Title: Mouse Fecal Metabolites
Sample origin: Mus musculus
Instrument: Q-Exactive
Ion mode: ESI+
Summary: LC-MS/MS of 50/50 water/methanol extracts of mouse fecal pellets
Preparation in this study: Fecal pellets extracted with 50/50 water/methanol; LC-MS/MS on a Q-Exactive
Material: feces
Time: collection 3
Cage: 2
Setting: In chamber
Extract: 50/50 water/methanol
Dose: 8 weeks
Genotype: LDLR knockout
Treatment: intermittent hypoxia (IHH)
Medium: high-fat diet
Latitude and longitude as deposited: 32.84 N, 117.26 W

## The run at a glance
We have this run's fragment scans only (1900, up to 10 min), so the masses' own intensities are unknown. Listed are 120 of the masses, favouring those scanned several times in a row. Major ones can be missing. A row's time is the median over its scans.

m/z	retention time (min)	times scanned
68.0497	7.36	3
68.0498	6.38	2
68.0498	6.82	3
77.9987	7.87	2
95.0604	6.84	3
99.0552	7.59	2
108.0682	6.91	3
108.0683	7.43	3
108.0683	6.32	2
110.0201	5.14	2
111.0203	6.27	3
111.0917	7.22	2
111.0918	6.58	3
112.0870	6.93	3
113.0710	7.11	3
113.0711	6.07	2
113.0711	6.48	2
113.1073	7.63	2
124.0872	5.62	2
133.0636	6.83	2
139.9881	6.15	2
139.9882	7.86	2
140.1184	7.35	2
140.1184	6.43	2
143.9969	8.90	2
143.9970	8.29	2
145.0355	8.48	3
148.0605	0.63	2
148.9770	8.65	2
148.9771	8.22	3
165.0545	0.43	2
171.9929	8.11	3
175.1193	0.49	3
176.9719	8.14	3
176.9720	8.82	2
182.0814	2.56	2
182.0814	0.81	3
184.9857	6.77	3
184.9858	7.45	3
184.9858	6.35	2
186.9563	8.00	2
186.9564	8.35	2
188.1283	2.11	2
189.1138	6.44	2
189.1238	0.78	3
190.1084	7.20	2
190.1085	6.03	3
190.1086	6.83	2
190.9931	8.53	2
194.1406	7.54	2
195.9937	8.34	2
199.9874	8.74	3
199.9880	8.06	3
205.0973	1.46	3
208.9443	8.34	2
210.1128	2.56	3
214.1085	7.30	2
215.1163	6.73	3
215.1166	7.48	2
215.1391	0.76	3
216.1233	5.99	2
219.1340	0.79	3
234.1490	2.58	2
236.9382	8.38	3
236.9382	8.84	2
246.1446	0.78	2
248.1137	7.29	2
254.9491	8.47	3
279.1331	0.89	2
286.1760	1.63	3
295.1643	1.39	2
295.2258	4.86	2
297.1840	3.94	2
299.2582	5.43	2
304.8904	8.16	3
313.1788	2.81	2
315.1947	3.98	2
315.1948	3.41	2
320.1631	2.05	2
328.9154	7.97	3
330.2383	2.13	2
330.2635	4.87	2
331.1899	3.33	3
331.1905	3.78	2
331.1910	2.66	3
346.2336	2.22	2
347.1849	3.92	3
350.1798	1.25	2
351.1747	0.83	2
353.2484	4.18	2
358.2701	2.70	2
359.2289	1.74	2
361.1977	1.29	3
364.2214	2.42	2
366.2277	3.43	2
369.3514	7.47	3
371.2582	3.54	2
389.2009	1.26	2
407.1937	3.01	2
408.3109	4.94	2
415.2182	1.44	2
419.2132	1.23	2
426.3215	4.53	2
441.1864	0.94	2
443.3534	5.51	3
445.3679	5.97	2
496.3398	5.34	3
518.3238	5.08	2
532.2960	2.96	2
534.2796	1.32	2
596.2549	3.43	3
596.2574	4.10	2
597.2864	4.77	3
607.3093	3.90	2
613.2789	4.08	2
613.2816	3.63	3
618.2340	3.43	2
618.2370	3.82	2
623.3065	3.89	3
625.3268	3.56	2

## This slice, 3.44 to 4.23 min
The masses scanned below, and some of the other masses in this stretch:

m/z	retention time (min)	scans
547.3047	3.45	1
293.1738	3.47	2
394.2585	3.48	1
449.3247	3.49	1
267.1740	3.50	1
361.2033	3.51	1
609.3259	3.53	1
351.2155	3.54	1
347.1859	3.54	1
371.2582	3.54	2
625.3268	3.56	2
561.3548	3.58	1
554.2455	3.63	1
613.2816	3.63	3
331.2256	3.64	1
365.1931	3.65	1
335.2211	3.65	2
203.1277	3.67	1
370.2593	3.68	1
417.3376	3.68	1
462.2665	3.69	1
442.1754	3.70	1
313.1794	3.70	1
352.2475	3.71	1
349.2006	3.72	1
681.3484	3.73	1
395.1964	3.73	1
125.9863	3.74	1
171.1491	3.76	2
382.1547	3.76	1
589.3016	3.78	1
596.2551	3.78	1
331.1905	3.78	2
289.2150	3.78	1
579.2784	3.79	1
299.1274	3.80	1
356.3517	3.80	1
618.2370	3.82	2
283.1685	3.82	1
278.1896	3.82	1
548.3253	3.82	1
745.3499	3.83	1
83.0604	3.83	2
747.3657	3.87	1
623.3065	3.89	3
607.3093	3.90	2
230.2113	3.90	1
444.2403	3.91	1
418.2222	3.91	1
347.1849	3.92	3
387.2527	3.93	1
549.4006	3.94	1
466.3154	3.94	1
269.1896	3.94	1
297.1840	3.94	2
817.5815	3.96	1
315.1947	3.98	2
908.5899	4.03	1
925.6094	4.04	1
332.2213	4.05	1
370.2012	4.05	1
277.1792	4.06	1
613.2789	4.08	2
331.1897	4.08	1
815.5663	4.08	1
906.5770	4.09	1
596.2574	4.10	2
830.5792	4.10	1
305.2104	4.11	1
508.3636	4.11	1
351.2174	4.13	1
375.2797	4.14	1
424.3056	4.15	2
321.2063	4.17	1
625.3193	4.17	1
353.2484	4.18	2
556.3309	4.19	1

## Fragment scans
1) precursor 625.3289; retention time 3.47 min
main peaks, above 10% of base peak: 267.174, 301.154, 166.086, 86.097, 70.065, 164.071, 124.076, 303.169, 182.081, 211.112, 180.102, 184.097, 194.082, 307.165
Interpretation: Fragments with one fitting formula: 124.076 C7H10NO+, 86.097 C5H12N+, 70.065 C4H8N+. Possible markers: 86.097 (leucine or isoleucine immonium), 70.065 (proline immonium).

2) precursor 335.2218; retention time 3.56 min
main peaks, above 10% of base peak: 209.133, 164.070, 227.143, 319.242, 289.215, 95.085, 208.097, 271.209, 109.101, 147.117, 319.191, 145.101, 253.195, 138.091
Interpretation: Composition C20H31O4+; not identified further. A better scan would help confirm this. Much of the strong signal is not assigned to this ion.

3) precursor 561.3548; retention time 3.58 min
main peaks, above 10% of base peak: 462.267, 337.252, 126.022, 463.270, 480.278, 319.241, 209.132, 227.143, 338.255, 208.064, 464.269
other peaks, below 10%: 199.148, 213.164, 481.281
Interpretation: Likely formula C28H49NO7S ([M+NH4]+, ion C28H53N2O7S+). Estimated probability 0.75.
Fragment ions:
  480.278 C26H42NO5S+
  462.267 C26H40NO4S+
  337.252 C16H37N2O3S+
  319.241 C16H35N2O2S+
  227.143 C16H19O+
  213.164 C16H21+
  208.064 C7H14NO4S+
  199.148 C15H19+
  126.022 C2H8NO3S+

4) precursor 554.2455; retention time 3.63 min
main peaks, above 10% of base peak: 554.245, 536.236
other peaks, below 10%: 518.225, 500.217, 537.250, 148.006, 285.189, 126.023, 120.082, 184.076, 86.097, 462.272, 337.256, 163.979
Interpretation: Best ion formula, uncertain: C30H34F2N3O5+. Estimated probability 0.51.
Fragment ions:
  554.245 C30H34F2N3O5+ (precursor)
  536.236 C30H32F2N3O4+ (H2O lost)
  518.225 C30H30F2N3O3+ (2 H2O lost)
  500.217 C30H28F2N3O2+ (3 H2O lost)
  163.979 C4F2NO4+
  148.006 CH4F2NO5+
  120.082 C5H11FNO+
  86.097 C5H12N+

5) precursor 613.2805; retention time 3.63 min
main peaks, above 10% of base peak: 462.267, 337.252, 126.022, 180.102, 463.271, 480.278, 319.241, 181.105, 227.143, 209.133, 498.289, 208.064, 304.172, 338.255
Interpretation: [M+NH4]+ of C26H45NO10S2; a weak lead is 3-Sulfocholyltaurine, CC(CCC(=O)NCCS(=O)(=O)O)C1CCC2C3C(O)CC4CC(OS(=O)(=O)O)CCC4(C)C3CC(O)C12C or something close to it. Estimated probability 0.51. Likely class: Steroids and steroid derivatives.
Fragment ions:
  480.278 C22H42NO10+ (C4H7NS2 lost)
  304.172 C18H26NOS+
  227.143 C16H19O+
  208.064 C7H14NO4S+
  181.105 C11H17S+
  180.102 C10H14NO2+
  126.022 C2H8NO3S+
Possible structures for C26H45NO10S2 [M+NH4]+ (probability):
  13% 3-Sulfocholyltaurine, CC(CCC(=O)NCCS(=O)(=O)O)C1CCC2C3C(O)CC4CC(OS(=O)(=O)O)CCC4(C)C3CC(O)C12C
  6% CC(CCC(=O)NCCS(=O)(=O)O)C1CCC2C3C(OS(=O)(=O)O)CC4CC(O)CCC4(C)C3CC(O)C12C
  4% CC(CCC(=O)NCCS(=O)(=O)O)C1CCC2C3C(OS(=O)(=O)O)C(O)C4CC(O)CCC4(C)C3CCC12C
  77% something else

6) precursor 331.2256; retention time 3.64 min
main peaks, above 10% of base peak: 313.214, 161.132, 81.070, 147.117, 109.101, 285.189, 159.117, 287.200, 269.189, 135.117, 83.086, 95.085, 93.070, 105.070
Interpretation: Precursor loses H2O to 313.214. Fragments with one fitting formula: 161.132 C12H17+, 159.117 C12H15+, 147.117 C11H15+, 135.117 C10H15+, 109.101 C8H13+, 105.070 C8H9+, 95.085 C7H11+, 93.070 C7H9+, 83.086 C6H11+, 81.070 C6H9+. Ranked ion formulas (unconfirmed): C16H32ClN4O+, score 0.09.

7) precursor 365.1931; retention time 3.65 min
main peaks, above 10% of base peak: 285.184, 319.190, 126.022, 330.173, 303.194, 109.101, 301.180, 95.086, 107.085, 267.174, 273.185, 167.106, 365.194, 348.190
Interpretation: Fragments with one fitting formula: 109.101 C8H13+, 107.085 C8H11+, 95.086 C7H11+.

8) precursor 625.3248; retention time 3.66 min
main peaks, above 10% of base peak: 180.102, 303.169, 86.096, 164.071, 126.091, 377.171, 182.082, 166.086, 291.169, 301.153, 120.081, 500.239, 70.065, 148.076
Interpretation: Likely formula C33H44N4O8 ([M+H]+, ion C33H45N4O8+). Estimated probability 0.86. Likely class: Tetrapyrroles and derivatives. A better scan would help confirm this.
Fragment ions:
  500.239 C26H34N3O7+ (C7H11NO lost)
  377.171 C19H25N2O6+
  303.169 C17H23N2O3+
  301.153 C17H21N2O3+
  291.169 C16H23N2O3+
  182.082 C9H12NO3+
  180.102 C10H14NO2+
  166.086 C9H12NO2+
  164.071 C9H10NO2+
  148.076 C9H10NO+
  126.091 C7H12NO+
  120.081 C8H10N+
  86.096 C5H12N+
  70.065 C4H8N+

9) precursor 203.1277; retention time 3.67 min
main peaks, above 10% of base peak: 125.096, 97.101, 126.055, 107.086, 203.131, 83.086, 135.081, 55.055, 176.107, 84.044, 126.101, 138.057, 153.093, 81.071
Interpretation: [M+H]+ of C10H18O4; best candidate, uncertain: COC(=O)CCCCCCCC(=O)O. Estimated probability 0.63.
Fragment ions:
  135.081 C9H11O+
  125.096 C8H13O+ (C2H6O3 lost)
  107.086 C8H11+
  97.101 C7H13+ (C3H6O4 lost)
  83.086 C6H11+ (C4H8O4 lost)
  81.071 C6H9+ (C4H10O4 lost)
  55.055 C4H7+ (C6H12O4 lost)
Possible structures for C10H18O4 [M+H]+ (probability):
  63% COC(=O)CCCCCCCC(=O)O
  9% Sebacic acid, O=C(O)CCCCCCCCC(=O)O
  28% something else

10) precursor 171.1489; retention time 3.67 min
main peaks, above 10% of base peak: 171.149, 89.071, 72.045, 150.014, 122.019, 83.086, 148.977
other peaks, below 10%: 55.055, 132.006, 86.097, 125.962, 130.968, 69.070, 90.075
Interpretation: [M+H]+ of C9H18N2O; best candidate, uncertain: 3-Cyclohexyl-1,1-dimethylurea, CN(C)C(=O)NC1CCCCC1. Estimated probability 0.63. Likely class: Organic carbonic acids and derivatives.
Fragment ions:
  171.149 C9H19N2O+ (precursor)
  89.071 C3H9N2O+ (C6H10 lost)
  86.097 C5H12N+ (C4H7NO lost)
  83.086 C6H11+ (C3H8N2O lost)
  72.045 C3H6NO+ (C6H13N lost)
  69.070 C5H9+ (C4H10N2O lost)
  55.055 C4H7+ (C5H12N2O lost)
Possible structures for C9H18N2O [M+H]+ (probability):
  63% 3-Cyclohexyl-1,1-dimethylurea, CN(C)C(=O)NC1CCCCC1
  37% something else

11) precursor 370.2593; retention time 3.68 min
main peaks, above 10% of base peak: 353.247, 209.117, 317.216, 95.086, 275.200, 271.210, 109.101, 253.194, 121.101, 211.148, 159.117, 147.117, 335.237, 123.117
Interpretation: Likely formula C20H32O5 ([M+NH4]+, ion C20H36NO5+). Estimated probability 0.98.
Fragment ions:
  275.200 C18H27O2+
  253.194 C19H25+
  209.117 C12H17O3+ (C8H19NO2 lost)
  159.117 C12H15+
  147.117 C11H15+
  123.117 C9H15+
  121.101 C9H13+
  109.101 C8H13+
  95.086 C7H11+

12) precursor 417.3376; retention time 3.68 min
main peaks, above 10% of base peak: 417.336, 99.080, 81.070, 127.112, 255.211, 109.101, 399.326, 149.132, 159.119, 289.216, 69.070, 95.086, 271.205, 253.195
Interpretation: Precursor loses H2O to 399.326. Fragments with one fitting formula: 149.132 C11H17+, 127.112 C8H15O+, 109.101 C8H13+, 95.086 C7H11+, 81.070 C6H9+, 69.070 C5H9+.

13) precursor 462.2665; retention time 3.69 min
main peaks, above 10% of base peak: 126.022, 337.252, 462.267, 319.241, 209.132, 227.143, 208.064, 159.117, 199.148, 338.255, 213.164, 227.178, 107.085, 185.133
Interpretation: Best ion formula, uncertain: C26H40NO4S+. Estimated probability 0.64.
Fragment ions:
  462.267 C26H40NO4S+ (precursor)
  337.252 C24H33O+ (C2H7NO3S lost)
  319.241 C24H31+
  227.178 C17H23+
  227.143 C16H19O+
  213.164 C16H21+
  209.132 C16H17+
  208.064 C7H14NO4S+
  199.148 C15H19+
  185.133 C14H17+
  159.117 C12H15+
  126.022 C2H8NO3S+
  107.085 C8H11+

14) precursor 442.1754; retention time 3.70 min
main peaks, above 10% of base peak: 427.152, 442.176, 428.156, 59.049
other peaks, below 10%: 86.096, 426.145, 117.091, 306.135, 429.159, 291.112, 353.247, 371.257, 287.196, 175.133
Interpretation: Fragments with one fitting formula: 86.096 C5H12N+, 59.049 C3H7O+.

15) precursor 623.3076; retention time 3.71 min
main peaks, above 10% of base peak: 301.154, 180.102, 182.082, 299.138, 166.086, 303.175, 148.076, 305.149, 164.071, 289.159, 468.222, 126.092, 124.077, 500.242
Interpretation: Best ion formula, uncertain: C33H43N4O8+. This spectrum alone may not be enough to confirm it. Estimated probability 0.63.
Fragment ions:
  468.222 C21H32N4O8+•
  305.149 C16H21N2O4+
  303.175 C22H23O+
  301.154 C17H21N2O3+
  299.138 C17H19N2O3+
  289.159 C21H21O+
  182.082 C9H12NO3+
  180.102 C10H14NO2+
  166.086 C9H12NO2+
  164.071 C9H10NO2+
  148.076 C9H10NO+
  126.092 C7H12NO+

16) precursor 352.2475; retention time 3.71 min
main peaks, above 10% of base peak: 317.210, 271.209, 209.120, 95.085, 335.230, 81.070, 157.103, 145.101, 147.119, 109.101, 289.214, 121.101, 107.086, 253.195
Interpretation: Likely formula C20H30O4 ([M+NH4]+, ion C20H34NO4+).

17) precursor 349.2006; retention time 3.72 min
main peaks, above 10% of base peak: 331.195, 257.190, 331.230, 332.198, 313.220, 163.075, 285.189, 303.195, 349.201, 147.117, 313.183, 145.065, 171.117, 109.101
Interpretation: Likely formula C20H28O5 ([M+H]+, ion C20H29O5+).

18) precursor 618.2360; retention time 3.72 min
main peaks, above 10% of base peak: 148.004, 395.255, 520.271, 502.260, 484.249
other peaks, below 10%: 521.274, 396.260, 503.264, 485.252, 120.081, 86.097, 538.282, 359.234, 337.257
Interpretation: [M+Na]+ of C26H45NO10S2; a weak lead is 3-Sulfocholyltaurine, CC(CCC(=O)NCCS(=O)(=O)O)C1CCC2C3C(O)CC4CC(OS(=O)(=O)O)CCC4(C)C3CC(O)C12C or something close to it. Estimated probability 0.52. Likely class: Steroids and steroid derivatives.
Fragment ions:
  538.282 C26H45NNaO7S+ (SO3 lost)
  520.271 C26H43NNaO6S+ (H2O4S lost)
  120.081 C8H10N+
  86.097 C5H12N+
Possible structures for C26H45NO10S2 [M+Na]+ (probability):
  14% 3-Sulfocholyltaurine, CC(CCC(=O)NCCS(=O)(=O)O)C1CCC2C3C(O)CC4CC(OS(=O)(=O)O)CCC4(C)C3CC(O)C12C
  9% CC(CCC(=O)NCCS(=O)(=O)O)C1CCC2C3C(OS(=O)(=O)O)CC4CC(O)CCC4(C)C3CC(O)C12C
  7% CC(CCC(=O)NCCS(=O)(=O)O)C1CCC2C3C(OS(=O)(=O)O)C(O)C4CC(O)CCC4(C)C3CCC12C
  70% something else

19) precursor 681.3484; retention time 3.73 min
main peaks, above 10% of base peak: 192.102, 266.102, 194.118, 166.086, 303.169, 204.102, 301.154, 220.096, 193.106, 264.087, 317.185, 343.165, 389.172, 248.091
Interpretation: Not annotated.

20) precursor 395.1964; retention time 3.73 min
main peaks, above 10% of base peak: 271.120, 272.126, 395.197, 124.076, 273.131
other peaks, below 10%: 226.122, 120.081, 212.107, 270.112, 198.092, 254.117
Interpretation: Best ion formula, uncertain: C23H27N2O4+. Estimated probability 0.59.
Fragment ions:
  395.197 C23H27N2O4+ (precursor)
  271.120 C16H17NO3+•
  270.112 C16H16NO3+ (C7H11NO lost)
  226.122 C15H16NO+ (C8H11NO3 lost)
  212.107 C14H14NO+ (C9H13NO3 lost)
  198.092 C13H12NO+ (C10H15NO3 lost)
  124.076 C7H10NO+
  120.081 C8H10N+

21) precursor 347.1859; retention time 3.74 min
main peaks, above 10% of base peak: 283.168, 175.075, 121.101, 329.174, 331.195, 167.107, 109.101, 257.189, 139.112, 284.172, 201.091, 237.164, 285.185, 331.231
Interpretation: Likely formula C20H26O5 ([M+H]+, ion C20H27O5+). Estimated probability 0.82.
Fragment ions:
  329.174 C20H25O4+ (H2O lost)
  285.185 C19H25O2+ (CH2O3 lost)
  283.168 C19H23O2+ (CH2O2 + H2O lost)
  257.189 C18H25O+ (C2H2O4 lost)
  237.164 C18H21+ (C2H6O5 lost)
  201.091 C13H13O2+ (C7H14O3 lost)
  175.075 C11H11O2+ (C9H16O3 lost)
  167.107 C10H15O2+ (C10H12O3 lost)
  139.112 C9H15O+
  121.101 C9H13+
  109.101 C8H13+

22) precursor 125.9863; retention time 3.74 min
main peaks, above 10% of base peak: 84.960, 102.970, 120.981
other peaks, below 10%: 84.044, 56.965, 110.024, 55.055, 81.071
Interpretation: Likely calcium adduct ion: CaC3H4NO2+. Estimated probability 0.65.

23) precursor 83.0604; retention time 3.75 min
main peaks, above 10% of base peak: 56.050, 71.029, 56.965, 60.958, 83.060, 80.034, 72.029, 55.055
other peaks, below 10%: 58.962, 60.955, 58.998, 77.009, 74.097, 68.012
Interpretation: Composition C4H7N2+; not identified further. A better scan would help confirm this. Much of the strong signal is not assigned to this ion.

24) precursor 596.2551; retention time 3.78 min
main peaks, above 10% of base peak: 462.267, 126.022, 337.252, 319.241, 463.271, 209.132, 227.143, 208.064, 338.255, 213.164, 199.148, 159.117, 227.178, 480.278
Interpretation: Elutes with scan 18, and together they fit one molecule, C26H45NO10S2, as [M+Na]+ there and [M+H]+ here. [M+H]+ of C26H45NO10S2; a weak lead is 3-Sulfocholyltaurine, CC(CCC(=O)NCCS(=O)(=O)O)C1CCC2C3C(O)CC4CC(OS(=O)(=O)O)CCC4(C)C3CC(O)C12C or something close to it. Estimated probability 0.52. Likely class: Steroids and steroid derivatives.
Fragment ions:
  337.252 C24H33O+
  319.241 C24H31+
  227.143 C16H19O+
  213.164 C16H21+
  209.132 C16H17+
  208.064 C7H14NO4S+
  199.148 C15H19+
  159.117 C12H15+
  126.022 C2H8NO3S+
Possible structures for C26H45NO10S2 [M+H]+ (probability):
  40% 3-Sulfocholyltaurine, CC(CCC(=O)NCCS(=O)(=O)O)C1CCC2C3C(O)CC4CC(OS(=O)(=O)O)CCC4(C)C3CC(O)C12C
  13% CC(CCC(=O)NCCS(=O)(=O)O)C1CCC2C3C(OS(=O)(=O)O)CC4CC(O)CCC4(C)C3CC(O)C12C
  6% CC(CCC(=O)NCCS(=O)(=O)O)C1CCC2C3C(OS(=O)(=O)O)C(O)C4CC(O)CCC4(C)C3CCC12C
  41% something else

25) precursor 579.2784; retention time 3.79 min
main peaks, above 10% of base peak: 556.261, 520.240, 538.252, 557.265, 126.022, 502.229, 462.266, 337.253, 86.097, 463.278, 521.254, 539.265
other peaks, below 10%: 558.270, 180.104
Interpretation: Fragments with one fitting formula: 86.097 C5H12N+.

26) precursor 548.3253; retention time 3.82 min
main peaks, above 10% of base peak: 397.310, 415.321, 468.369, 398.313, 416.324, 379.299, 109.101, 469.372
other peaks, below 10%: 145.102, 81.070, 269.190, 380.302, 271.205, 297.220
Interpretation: Best ion formula, uncertain: C27H50NO8S+.

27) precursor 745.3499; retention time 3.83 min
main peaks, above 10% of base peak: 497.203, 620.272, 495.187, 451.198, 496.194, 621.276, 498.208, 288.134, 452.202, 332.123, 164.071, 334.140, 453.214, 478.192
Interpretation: Unassigned.

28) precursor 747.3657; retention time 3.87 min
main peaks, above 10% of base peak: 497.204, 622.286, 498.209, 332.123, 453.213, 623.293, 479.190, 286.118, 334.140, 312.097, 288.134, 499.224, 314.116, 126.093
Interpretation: No confident match or formula.

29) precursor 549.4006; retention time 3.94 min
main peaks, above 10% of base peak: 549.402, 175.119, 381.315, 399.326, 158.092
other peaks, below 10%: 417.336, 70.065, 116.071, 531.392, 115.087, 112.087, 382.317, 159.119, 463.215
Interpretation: Best ion formula, uncertain: C30H53N4O5+. Estimated probability 0.61.
Fragment ions:
  549.402 C30H53N4O5+ (precursor)
  531.392 C30H51N4O4+ (H2O lost)
  417.336 C27H45O3+ (C3H8N4O2 lost)
  399.326 C27H43O2+ (C3H10N4O3 lost)
  381.315 C27H41O+ (C3H12N4O4 lost)
  175.119 C6H15N4O2+
  158.092 C6H12N3O2+
  116.071 C5H10NO2+
  115.087 C5H11N2O+
  112.087 C5H10N3+
  70.065 C4H8N+
Possible structures for C30H52N4O5 [M+H]+ (probability):
  16% Arg-DCA, CC(CCC(=O)NC(CCCNC(=N)N)C(=O)O)C1CCC2C3CCC4CC(O)CCC4(C)C3CC(O)C12C
  7% Arg-HDCA, CC(CCC(=O)NC(CCCNC(=N)N)C(=O)O)C1CCC2C3CC(O)C4CC(O)CCC4(C)C3CCC12C (in silico)
  6% Arg-UDCA, CC(CCC(=O)NC(CCCNC(=N)N)C(=O)O)C1CCC2C3C(O)CC4CC(O)CCC4(C)C3CCC12C
  71% something else

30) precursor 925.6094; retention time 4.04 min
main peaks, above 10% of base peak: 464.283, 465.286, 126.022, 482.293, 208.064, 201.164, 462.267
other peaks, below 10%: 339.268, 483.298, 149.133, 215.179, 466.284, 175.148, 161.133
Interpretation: Fragments with one fitting formula: 161.133 C12H17+, 149.133 C11H17+.

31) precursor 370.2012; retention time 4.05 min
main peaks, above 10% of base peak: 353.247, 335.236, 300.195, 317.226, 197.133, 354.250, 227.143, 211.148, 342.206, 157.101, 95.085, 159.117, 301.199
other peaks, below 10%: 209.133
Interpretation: Precursor loses CO to 342.206. Fragments with one fitting formula: 159.117 C12H15+, 157.101 C12H13+, 95.085 C7H11+.

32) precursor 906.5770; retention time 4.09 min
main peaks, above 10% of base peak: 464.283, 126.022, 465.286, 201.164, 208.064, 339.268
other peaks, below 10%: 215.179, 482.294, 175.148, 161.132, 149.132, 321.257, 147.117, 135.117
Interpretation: Fragments with one fitting formula: 161.132 C12H17+, 149.132 C11H17+, 147.117 C11H15+.

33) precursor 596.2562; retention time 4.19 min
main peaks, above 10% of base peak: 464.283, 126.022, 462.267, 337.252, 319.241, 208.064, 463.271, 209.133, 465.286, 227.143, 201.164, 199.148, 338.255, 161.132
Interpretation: [M+H]+ of C26H45NO10S2; a weak lead is 3-Sulfocholyltaurine, CC(CCC(=O)NCCS(=O)(=O)O)C1CCC2C3C(O)CC4CC(OS(=O)(=O)O)CCC4(C)C3CC(O)C12C or something close to it. Estimated probability 0.52. Likely class: Steroids and steroid derivatives.
Fragment ions:
  464.283 C22H42NO9+ (C4H4OS2 lost)
  337.252 C24H33O+
  319.241 C24H31+
  227.143 C16H19O+
  209.133 C16H17+
  208.064 C7H14NO4S+
  201.164 C15H21+
  199.148 C15H19+
  161.132 C12H17+
  126.022 C2H8NO3S+
Possible structures for C26H45NO10S2 [M+H]+ (probability):
  18% 3-Sulfocholyltaurine, CC(CCC(=O)NCCS(=O)(=O)O)C1CCC2C3C(O)CC4CC(OS(=O)(=O)O)CCC4(C)C3CC(O)C12C
  9% CC(CCC(=O)NCCS(=O)(=O)O)C1CCC2C3C(OS(=O)(=O)O)CC4CC(O)CCC4(C)C3CC(O)C12C
  5% CC(CCC(=O)NCCS(=O)(=O)O)C1CCC2C3C(OS(=O)(=O)O)C(O)C4CC(O)CCC4(C)C3CCC12C
  68% something else

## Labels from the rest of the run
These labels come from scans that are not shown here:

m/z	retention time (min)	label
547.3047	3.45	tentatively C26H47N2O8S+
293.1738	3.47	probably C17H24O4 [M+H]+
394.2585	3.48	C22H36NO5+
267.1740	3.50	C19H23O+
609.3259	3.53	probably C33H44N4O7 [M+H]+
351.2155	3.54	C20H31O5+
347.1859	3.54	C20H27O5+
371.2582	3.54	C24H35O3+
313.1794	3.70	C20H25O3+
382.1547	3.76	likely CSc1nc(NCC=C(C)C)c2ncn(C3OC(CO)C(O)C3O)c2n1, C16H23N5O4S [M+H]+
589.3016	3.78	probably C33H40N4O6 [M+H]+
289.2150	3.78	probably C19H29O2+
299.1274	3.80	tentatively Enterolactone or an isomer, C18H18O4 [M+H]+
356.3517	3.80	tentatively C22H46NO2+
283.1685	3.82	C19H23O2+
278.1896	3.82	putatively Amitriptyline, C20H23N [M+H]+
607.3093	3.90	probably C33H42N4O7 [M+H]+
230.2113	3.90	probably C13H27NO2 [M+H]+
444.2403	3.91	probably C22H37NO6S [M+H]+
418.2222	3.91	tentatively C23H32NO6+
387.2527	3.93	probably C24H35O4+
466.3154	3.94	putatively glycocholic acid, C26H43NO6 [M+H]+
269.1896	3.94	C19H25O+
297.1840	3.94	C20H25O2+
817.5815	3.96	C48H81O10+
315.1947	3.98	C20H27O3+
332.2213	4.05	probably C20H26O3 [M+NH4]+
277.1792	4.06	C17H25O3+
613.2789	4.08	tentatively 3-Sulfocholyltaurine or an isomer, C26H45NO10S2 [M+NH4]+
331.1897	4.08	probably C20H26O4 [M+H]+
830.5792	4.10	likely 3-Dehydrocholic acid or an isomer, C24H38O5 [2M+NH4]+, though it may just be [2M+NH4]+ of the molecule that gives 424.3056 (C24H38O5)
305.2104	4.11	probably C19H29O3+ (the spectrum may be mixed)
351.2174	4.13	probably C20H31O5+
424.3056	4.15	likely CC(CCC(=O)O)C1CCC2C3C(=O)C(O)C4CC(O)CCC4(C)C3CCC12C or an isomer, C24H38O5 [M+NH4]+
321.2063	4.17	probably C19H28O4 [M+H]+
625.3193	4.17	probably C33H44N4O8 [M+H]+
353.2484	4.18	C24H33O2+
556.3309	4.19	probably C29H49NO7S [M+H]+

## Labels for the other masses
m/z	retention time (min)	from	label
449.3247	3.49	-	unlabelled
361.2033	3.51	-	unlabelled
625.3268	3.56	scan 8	probably C33H44N4O8 [M+H]+
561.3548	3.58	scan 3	probably C28H49NO7S [M+NH4]+
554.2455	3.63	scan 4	tentatively C30H34F2N3O5+
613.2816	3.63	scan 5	tentatively 3-Sulfocholyltaurine or an isomer, C26H45NO10S2 [M+NH4]+
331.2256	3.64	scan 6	unlabelled
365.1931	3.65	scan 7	unlabelled
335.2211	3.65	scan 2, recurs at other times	probably C20H31O4+ (the spectrum may be mixed) (perhaps background, or a peak's tail)
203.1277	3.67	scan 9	tentatively COC(=O)CCCCCCCC(=O)O, C10H18O4 [M+H]+
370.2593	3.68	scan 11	probably C20H32O5 [M+NH4]+
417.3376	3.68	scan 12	unlabelled
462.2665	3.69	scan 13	tentatively C26H40NO4S+
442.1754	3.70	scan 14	unlabelled
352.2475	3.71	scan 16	probably C20H30O4 [M+NH4]+
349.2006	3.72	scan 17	probably C20H28O5 [M+H]+
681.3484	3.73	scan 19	unlabelled
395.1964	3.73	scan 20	tentatively C23H27N2O4+
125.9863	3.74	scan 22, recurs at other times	probably a calcium adduct ion (perhaps background, or a peak's tail)
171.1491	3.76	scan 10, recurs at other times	tentatively 3-Cyclohexyl-1,1-dimethylurea, C9H18N2O [M+H]+ (perhaps background, or a peak's tail)
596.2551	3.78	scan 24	tentatively 3-Sulfocholyltaurine or an isomer, C26H45NO10S2 [M+H]+
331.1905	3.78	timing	probably [M+H-H2O]+ of the molecule that gives 349.2006 (C20H28O5)
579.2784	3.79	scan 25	unlabelled
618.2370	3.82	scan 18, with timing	probably [M+Na]+ of the molecule that gives 596.2551 (tentatively 3-Sulfocholyltaurine or an isomer)
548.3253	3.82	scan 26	tentatively C27H50NO8S+
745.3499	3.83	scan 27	unlabelled
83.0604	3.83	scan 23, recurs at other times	probably C4H7N2+ (the spectrum may be mixed) (perhaps background, or a peak's tail)
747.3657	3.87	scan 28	unlabelled
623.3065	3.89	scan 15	tentatively C33H43N4O8+
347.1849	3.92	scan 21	probably C20H26O5 [M+H]+
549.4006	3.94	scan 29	tentatively C30H53N4O5+
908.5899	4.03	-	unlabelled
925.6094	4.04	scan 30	unlabelled
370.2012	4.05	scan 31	unlabelled
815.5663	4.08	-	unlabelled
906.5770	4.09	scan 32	unlabelled
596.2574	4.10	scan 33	tentatively 3-Sulfocholyltaurine or an isomer, C26H45NO10S2 [M+H]+
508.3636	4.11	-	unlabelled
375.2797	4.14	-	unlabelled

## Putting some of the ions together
- At 3.72 min, 2 masses probably come from one molecule, C20H28O5: 349.2006 [M+H]+ and 331.1905 [M+H-H2O]+.
- At 3.78 min, 2 masses probably come from one molecule, tentatively 3-Sulfocholyltaurine or an isomer (C26H45NO10S2): 596.2551 [M+H]+ and 618.2370 [M+Na]+.